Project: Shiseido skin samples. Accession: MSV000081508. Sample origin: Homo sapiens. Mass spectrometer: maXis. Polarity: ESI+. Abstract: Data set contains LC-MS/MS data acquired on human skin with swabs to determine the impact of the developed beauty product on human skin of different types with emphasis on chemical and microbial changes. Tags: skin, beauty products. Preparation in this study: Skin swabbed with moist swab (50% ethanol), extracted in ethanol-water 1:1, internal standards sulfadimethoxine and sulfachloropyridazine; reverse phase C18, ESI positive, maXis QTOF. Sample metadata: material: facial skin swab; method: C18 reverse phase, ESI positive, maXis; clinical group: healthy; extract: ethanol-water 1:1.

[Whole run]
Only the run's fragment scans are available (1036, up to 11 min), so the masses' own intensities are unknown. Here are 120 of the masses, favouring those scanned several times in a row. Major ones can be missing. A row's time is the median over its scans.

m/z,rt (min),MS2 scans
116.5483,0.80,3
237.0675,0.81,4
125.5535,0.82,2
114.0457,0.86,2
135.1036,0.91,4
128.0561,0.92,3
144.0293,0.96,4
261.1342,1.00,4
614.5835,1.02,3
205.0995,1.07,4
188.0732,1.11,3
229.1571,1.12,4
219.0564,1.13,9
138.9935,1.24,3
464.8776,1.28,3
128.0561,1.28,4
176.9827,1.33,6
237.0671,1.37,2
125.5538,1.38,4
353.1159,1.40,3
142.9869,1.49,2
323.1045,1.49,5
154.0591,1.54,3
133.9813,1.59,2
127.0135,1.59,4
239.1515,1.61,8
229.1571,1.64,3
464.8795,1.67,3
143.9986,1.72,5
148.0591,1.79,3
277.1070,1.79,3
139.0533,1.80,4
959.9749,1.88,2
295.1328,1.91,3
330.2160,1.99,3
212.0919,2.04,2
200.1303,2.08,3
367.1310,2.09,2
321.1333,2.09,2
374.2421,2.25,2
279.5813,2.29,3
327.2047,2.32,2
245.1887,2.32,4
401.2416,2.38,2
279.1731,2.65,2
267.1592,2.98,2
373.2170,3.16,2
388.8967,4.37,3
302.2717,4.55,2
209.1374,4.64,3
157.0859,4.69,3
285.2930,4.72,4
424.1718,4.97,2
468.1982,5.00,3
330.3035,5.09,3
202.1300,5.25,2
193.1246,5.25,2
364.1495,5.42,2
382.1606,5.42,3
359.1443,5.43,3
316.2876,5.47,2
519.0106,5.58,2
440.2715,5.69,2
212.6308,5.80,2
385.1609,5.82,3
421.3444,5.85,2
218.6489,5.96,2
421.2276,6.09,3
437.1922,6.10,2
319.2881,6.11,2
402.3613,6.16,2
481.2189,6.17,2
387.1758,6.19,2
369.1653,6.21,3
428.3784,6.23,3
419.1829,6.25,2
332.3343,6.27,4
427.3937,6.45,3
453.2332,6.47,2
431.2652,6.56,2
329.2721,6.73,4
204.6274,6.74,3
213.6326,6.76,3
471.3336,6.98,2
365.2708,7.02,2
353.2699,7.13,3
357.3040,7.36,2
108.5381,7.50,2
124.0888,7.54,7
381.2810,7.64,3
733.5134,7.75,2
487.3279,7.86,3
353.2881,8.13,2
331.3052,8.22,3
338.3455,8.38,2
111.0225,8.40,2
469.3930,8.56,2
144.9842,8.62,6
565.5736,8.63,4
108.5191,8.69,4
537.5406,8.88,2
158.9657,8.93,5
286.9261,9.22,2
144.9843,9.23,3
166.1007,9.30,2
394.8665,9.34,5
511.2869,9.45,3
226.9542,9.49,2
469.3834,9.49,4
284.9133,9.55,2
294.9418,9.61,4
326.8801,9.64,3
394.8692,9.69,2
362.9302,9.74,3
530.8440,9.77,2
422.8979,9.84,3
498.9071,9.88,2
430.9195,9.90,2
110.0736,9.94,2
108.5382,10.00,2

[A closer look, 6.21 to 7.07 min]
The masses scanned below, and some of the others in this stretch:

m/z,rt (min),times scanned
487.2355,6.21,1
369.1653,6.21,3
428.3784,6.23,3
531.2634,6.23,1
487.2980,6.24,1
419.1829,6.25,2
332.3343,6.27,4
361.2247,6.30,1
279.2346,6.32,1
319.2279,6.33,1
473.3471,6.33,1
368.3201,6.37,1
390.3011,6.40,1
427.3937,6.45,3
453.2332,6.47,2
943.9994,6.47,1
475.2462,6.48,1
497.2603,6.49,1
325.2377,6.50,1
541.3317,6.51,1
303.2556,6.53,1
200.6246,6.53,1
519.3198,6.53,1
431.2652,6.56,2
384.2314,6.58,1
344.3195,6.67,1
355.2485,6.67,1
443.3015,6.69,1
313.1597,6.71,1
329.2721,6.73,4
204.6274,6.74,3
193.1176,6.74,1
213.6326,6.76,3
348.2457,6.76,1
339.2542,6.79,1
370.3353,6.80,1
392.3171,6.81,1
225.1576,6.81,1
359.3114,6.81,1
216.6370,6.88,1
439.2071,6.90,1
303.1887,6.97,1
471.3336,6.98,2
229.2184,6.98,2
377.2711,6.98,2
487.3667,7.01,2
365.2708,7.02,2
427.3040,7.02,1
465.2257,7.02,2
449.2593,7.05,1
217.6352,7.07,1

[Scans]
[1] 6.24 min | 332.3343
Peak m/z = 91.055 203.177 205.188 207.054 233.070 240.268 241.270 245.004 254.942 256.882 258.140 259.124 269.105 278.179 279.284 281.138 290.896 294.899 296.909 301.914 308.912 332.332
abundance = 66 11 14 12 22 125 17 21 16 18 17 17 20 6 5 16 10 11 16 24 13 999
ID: [M]+ of C23H42N; a weak lead is Benzyl-dimethyl-tetradecylammonium, CCCCCCCCCCCCCC[N+](C)(C)Cc1ccccc1 or something close to it.

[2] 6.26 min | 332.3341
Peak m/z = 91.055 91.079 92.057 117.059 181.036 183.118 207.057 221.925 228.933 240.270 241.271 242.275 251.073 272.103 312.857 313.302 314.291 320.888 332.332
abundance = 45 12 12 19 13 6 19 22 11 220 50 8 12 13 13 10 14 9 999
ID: Likely Benzyl-dimethyl-tetradecylammonium, CCCCCCCCCCCCCC[N+](C)(C)Cc1ccccc1 or a close isomer (C23H42N, [M]+). Likely class: Benzene and substituted derivatives. This scan alone may not settle the call.
Annotated peaks:
91.055: C7H7+
240.270: C16H34N+ loss of C7H8
332.332: C23H42N+ (precursor)

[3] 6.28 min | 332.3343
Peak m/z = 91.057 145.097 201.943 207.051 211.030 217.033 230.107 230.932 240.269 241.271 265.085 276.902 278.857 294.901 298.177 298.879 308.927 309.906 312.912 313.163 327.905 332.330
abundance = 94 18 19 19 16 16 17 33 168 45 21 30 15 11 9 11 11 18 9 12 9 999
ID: [M]+ of C23H42N; a weak lead is Benzyl-dimethyl-tetradecylammonium, CCCCCCCCCCCCCC[N+](C)(C)Cc1ccccc1 or something close to it.

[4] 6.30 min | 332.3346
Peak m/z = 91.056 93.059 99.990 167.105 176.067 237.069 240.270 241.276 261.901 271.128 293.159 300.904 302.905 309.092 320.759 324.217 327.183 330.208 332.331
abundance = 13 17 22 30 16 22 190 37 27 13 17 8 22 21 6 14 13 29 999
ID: [M]+ of C23H42N; a weak lead is Benzyl-dimethyl-tetradecylammonium, CCCCCCCCCCCCCC[N+](C)(C)Cc1ccccc1 or something close to it.

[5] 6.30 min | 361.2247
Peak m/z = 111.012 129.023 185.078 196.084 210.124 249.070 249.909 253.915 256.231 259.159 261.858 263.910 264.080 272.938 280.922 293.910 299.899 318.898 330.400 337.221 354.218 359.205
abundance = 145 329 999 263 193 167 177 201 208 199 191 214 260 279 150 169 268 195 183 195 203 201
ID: Tentative composition C18H33O7+. Some main peaks are unassigned, so the spectrum may be mixed.

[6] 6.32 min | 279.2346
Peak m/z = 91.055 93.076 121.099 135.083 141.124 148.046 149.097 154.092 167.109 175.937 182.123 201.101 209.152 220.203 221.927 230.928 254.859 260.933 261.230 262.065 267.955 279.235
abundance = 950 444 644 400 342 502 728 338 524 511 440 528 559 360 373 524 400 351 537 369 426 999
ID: Tentative composition C18H31O2+. This scan alone may not settle the call. Some main peaks are unassigned, so the spectrum may be mixed.

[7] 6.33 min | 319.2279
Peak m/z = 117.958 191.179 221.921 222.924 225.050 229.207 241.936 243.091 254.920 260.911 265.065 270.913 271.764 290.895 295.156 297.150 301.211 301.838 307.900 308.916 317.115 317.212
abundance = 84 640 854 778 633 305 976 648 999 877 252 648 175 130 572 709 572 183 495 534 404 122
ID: Tentative composition C18H32NaO3+. This ion alone may not settle the call. Some main peaks are unassigned, so the spectrum may be mixed.

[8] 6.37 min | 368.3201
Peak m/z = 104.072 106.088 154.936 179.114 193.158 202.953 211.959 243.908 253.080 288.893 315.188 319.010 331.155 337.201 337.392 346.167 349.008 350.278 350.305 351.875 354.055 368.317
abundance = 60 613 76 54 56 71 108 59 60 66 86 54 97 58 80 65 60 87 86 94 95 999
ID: Tentative composition C22H42NO3+. This scan alone may not settle the call.

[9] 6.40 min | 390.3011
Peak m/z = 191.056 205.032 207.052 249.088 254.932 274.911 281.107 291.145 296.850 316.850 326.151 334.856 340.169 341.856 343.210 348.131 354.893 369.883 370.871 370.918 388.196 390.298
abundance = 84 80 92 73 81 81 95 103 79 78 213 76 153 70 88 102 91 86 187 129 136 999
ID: The ion is C22H41NNaO3+. This ion alone may not settle the call.

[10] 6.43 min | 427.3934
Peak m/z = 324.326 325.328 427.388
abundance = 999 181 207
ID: [M+H]+ of C25H50N2O3; a weak lead is carboxymethyl-dimethyl-[3-(octadecanoylamino)propyl]azanium, CCCCCCCCCCCCCCCCCC(=O)NCCC[N+](C)(C)CC(=O)[O-] or something close to it.
Annotated peaks:
324.326: C21H42NO+
427.388: C25H51N2O3+ (precursor)

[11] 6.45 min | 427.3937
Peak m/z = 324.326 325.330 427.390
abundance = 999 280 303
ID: [M+H]+ of C25H50N2O3; a weak lead is carboxymethyl-dimethyl-[3-(octadecanoylamino)propyl]azanium, CCCCCCCCCCCCCCCCCC(=O)NCCC[N+](C)(C)CC(=O)[O-] or something close to it.
Annotated peaks:
324.326: C21H42NO+
427.390: C25H51N2O3+ (precursor)

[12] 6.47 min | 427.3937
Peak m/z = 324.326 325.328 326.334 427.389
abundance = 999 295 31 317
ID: [M+H]+ of C25H50N2O3; a weak lead is carboxymethyl-dimethyl-[3-(octadecanoylamino)propyl]azanium, CCCCCCCCCCCCCCCCCC(=O)NCCC[N+](C)(C)CC(=O)[O-] or something close to it.
Annotated peaks:
324.326: C21H42NO+
427.389: C25H51N2O3+ (precursor)

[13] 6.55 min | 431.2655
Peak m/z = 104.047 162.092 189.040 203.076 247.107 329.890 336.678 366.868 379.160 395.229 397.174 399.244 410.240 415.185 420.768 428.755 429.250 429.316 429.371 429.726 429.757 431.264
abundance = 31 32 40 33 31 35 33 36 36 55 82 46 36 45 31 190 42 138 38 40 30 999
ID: Unassigned.

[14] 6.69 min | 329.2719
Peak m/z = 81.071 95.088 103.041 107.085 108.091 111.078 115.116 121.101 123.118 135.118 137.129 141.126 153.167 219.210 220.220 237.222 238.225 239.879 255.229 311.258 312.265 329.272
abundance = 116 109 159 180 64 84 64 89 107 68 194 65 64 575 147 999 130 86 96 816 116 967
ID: Probably MG 16:1, C19H36O4, as [M+H]+.
Annotated peaks:
81.071: C6H9+
103.041: C4H7O3+
107.085: C8H11+
121.101: C9H13+
123.118: C9H15+
135.118: C10H15+
219.210: C16H27+
237.222: C16H29O+ loss of C3H8O3
311.258: C19H35O3+ loss of H2O
329.272: C19H37O4+ (precursor)

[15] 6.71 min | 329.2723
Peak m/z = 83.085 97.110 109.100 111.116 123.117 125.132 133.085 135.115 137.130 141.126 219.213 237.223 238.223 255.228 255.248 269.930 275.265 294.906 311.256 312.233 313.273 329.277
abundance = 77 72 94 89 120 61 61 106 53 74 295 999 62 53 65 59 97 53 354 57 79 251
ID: Tentatively the lipid MG 16:1 (C19H36O4, [M+H]+). This scan alone may not settle the call.
Annotated peaks:
83.085: C6H11+
109.100: C8H13+
111.116: C8H15+
123.117: C9H15+
125.132: C9H17+
135.115: C10H15+
141.126: C9H17O+
219.213: C16H27+
237.223: C16H29O+ loss of C3H8O3
311.256: C19H35O3+ loss of H2O

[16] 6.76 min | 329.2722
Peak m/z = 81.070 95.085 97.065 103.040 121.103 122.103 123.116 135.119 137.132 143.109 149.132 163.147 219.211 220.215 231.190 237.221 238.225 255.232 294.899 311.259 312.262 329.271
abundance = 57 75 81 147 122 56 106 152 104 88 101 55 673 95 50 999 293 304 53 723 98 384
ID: Probably MG 16:1, C19H36O4, as [M+H]+.
Annotated peaks:
81.070: C6H9+
95.085: C7H11+
97.065: C6H9O+
103.040: C4H7O3+
121.103: C9H13+
123.116: C9H15+
135.119: C10H15+
137.132: C10H17+
143.109: C8H15O2+
149.132: C11H17+
163.147: C12H19+
219.211: C16H27+
237.221: C16H29O+ loss of C3H8O3
255.232: C16H31O2+ loss of C3H6O2
311.259: C19H35O3+ loss of H2O
329.271: C19H37O4+ (precursor)

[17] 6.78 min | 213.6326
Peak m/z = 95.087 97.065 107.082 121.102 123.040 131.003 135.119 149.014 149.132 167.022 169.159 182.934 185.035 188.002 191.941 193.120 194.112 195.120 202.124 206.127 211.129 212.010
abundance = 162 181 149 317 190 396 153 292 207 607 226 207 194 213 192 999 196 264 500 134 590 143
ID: Not annotated.

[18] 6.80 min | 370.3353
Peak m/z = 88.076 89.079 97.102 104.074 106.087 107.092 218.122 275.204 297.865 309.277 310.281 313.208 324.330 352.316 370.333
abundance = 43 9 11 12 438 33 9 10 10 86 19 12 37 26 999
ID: Probably FA 18:1 amide of diethanolamine, C22H43NO3, as [M+H]+.
Annotated peaks:
88.076: C4H10NO+
106.087: C4H12NO2+
309.277: C20H37O2+ loss of C2H7NO
324.330: C21H42NO+ loss of CH2O2
370.333: C22H44NO3+ (precursor)

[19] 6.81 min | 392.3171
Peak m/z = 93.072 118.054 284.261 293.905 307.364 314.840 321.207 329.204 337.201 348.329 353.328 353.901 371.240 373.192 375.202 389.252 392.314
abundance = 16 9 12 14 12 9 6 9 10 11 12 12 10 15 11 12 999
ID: Comes out with scan 18, and together they fit one molecule, C22H43NO3, as [M+H]+ there and [M+Na]+ here. That would make the ion C22H43NNaO3+.

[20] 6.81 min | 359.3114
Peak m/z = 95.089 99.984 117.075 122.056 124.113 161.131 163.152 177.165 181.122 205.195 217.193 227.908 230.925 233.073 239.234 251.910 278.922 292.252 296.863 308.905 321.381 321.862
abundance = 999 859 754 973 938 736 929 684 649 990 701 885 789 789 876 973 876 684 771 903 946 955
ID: Small ions: 124.113 C8H14N+.

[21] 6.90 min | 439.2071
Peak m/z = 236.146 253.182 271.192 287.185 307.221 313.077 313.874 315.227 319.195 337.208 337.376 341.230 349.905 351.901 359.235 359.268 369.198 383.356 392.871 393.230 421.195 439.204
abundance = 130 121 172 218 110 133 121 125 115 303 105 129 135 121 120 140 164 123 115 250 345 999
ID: Mass differences fit H2O to 421.195, H3PO4 to 341.230.

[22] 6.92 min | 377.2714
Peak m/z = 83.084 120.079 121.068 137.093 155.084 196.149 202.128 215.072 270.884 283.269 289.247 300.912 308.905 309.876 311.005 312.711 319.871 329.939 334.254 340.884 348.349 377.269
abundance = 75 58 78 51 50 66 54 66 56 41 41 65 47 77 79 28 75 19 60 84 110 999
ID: Tentative composition C21H38NaO4+. This ion alone may not settle the call.

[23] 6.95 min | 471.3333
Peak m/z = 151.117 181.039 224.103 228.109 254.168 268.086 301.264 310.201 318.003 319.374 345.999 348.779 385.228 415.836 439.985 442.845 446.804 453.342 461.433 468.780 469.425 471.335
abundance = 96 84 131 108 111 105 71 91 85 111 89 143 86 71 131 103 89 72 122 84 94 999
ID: Tentative composition C24H48NaO7+. This ion alone may not settle the call.

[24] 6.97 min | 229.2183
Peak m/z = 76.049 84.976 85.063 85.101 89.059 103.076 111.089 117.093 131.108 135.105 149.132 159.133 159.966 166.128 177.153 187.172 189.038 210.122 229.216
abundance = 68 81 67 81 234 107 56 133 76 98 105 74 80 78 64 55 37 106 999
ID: C14H29O2+; most likely C14H28O2 as [M+H]+. No structure assigned.
Annotated peaks:
85.063: C5H9O+
85.101: C6H13+
103.076: C5H11O2+
117.093: C6H13O2+
131.108: C7H15O2+ loss of C7H14
149.132: C11H17+
187.172: C11H23O2+ loss of C3H6
229.216: C14H29O2+ (precursor)
Possible structures for C14H28O2 [M+H]+ (probability):
Ethyl dodecanoate, CCCCCCCCCCCC(=O)OCC, p=0.32
Dodecyl acetate, CCCCCCCCCCCCOC(C)=O, p=0.04
other, p=0.64

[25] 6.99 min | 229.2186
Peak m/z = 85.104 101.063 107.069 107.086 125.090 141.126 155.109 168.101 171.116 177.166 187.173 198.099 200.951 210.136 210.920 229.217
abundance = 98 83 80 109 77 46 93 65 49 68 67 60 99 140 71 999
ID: Tentative composition C14H29O2+. This scan alone may not settle the call.

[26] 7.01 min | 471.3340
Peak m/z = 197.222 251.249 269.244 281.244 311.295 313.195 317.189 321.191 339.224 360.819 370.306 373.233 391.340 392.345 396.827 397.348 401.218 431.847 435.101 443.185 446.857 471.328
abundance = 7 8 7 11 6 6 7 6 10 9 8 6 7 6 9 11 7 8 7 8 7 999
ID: Tentative composition C24H48NaO7+. This ion alone may not settle the call.

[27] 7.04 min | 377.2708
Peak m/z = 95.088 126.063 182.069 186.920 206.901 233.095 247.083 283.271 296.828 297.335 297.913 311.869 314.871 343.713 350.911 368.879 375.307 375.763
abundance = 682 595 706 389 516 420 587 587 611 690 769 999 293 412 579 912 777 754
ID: Tentative composition C21H38NaO4+. This ion alone may not settle the call.

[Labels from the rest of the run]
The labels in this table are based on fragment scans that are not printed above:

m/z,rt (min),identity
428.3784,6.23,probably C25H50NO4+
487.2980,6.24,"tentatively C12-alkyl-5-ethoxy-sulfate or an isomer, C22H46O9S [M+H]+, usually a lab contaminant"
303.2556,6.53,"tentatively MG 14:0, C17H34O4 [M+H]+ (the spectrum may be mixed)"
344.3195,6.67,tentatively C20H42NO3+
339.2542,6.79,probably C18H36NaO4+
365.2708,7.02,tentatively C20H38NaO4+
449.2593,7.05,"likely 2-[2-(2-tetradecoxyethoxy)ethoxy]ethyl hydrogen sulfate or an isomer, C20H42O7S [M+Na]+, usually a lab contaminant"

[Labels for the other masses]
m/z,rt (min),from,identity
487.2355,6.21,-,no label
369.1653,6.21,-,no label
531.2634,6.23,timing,"probably [M+2Na-H]+ of the molecule that gives 487.2980 (tentatively C12-alkyl-5-ethoxy-sulfate or an isomer), usually a lab contaminant"
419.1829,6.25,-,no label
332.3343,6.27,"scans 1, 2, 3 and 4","likely Benzyl-dimethyl-tetradecylammonium or an isomer, C23H42N [M]+, usually a lab contaminant"
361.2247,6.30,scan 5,tentatively C18H33O7+ (the spectrum may be mixed)
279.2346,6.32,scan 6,tentatively C18H31O2+ (the spectrum may be mixed)
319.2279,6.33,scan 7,tentatively C18H32NaO3+ (the spectrum may be mixed)
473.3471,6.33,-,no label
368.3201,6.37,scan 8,tentatively C22H42NO3+
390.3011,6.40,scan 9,probably C22H41NNaO3+
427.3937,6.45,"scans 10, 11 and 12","tentatively carboxymethyl-dimethyl-[3-(octadecanoylamino)propyl]azanium or an isomer, C25H50N2O3 [M+H]+, usually a lab contaminant"
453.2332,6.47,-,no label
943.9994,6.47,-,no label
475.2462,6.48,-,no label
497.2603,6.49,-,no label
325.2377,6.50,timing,probably [M+Na]+ of the molecule that gives 303.2556 (tentatively MG 14:0)
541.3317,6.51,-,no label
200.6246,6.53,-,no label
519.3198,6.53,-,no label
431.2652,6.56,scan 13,no label
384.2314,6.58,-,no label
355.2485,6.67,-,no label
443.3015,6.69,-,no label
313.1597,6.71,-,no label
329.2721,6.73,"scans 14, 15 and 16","likely MG 16:1, C19H36O4 [M+H]+"
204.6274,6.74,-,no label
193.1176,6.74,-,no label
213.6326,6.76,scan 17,no label
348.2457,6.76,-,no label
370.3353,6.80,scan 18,"likely FA 18:1 amide of diethanolamine, C22H43NO3 [M+H]+, usually a lab contaminant"
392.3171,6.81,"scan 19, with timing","probably [M+Na]+ of the molecule that gives 370.3353 (likely FA 18:1 amide of diethanolamine), usually a lab contaminant"
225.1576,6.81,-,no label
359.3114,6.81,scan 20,no label
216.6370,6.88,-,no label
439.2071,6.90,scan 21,no label
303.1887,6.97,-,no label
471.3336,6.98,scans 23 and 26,tentatively C24H48NaO7+
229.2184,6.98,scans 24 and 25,probably C14H28O2 [M+H]+
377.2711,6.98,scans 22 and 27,tentatively C21H38NaO4+
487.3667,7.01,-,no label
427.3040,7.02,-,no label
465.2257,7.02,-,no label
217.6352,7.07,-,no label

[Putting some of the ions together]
- At 6.24 min, 2 masses probably come from one molecule, tentatively C12-alkyl-5-ethoxy-sulfate or an isomer (C22H46O9S), usually a lab contaminant: 487.2980 [M+H]+ and 531.2634 [M+2Na-H]+.
- At 6.53 min, 2 masses probably come from one molecule, tentatively MG 14:0 (C17H34O4): 303.2556 [M+H]+ and 325.2377 [M+Na]+.
- At 6.80 min, 2 masses probably come from one molecule, likely FA 18:1 amide of diethanolamine (C22H43NO3), usually a lab contaminant: 370.3353 [M+H]+ and 392.3171 [M+Na]+.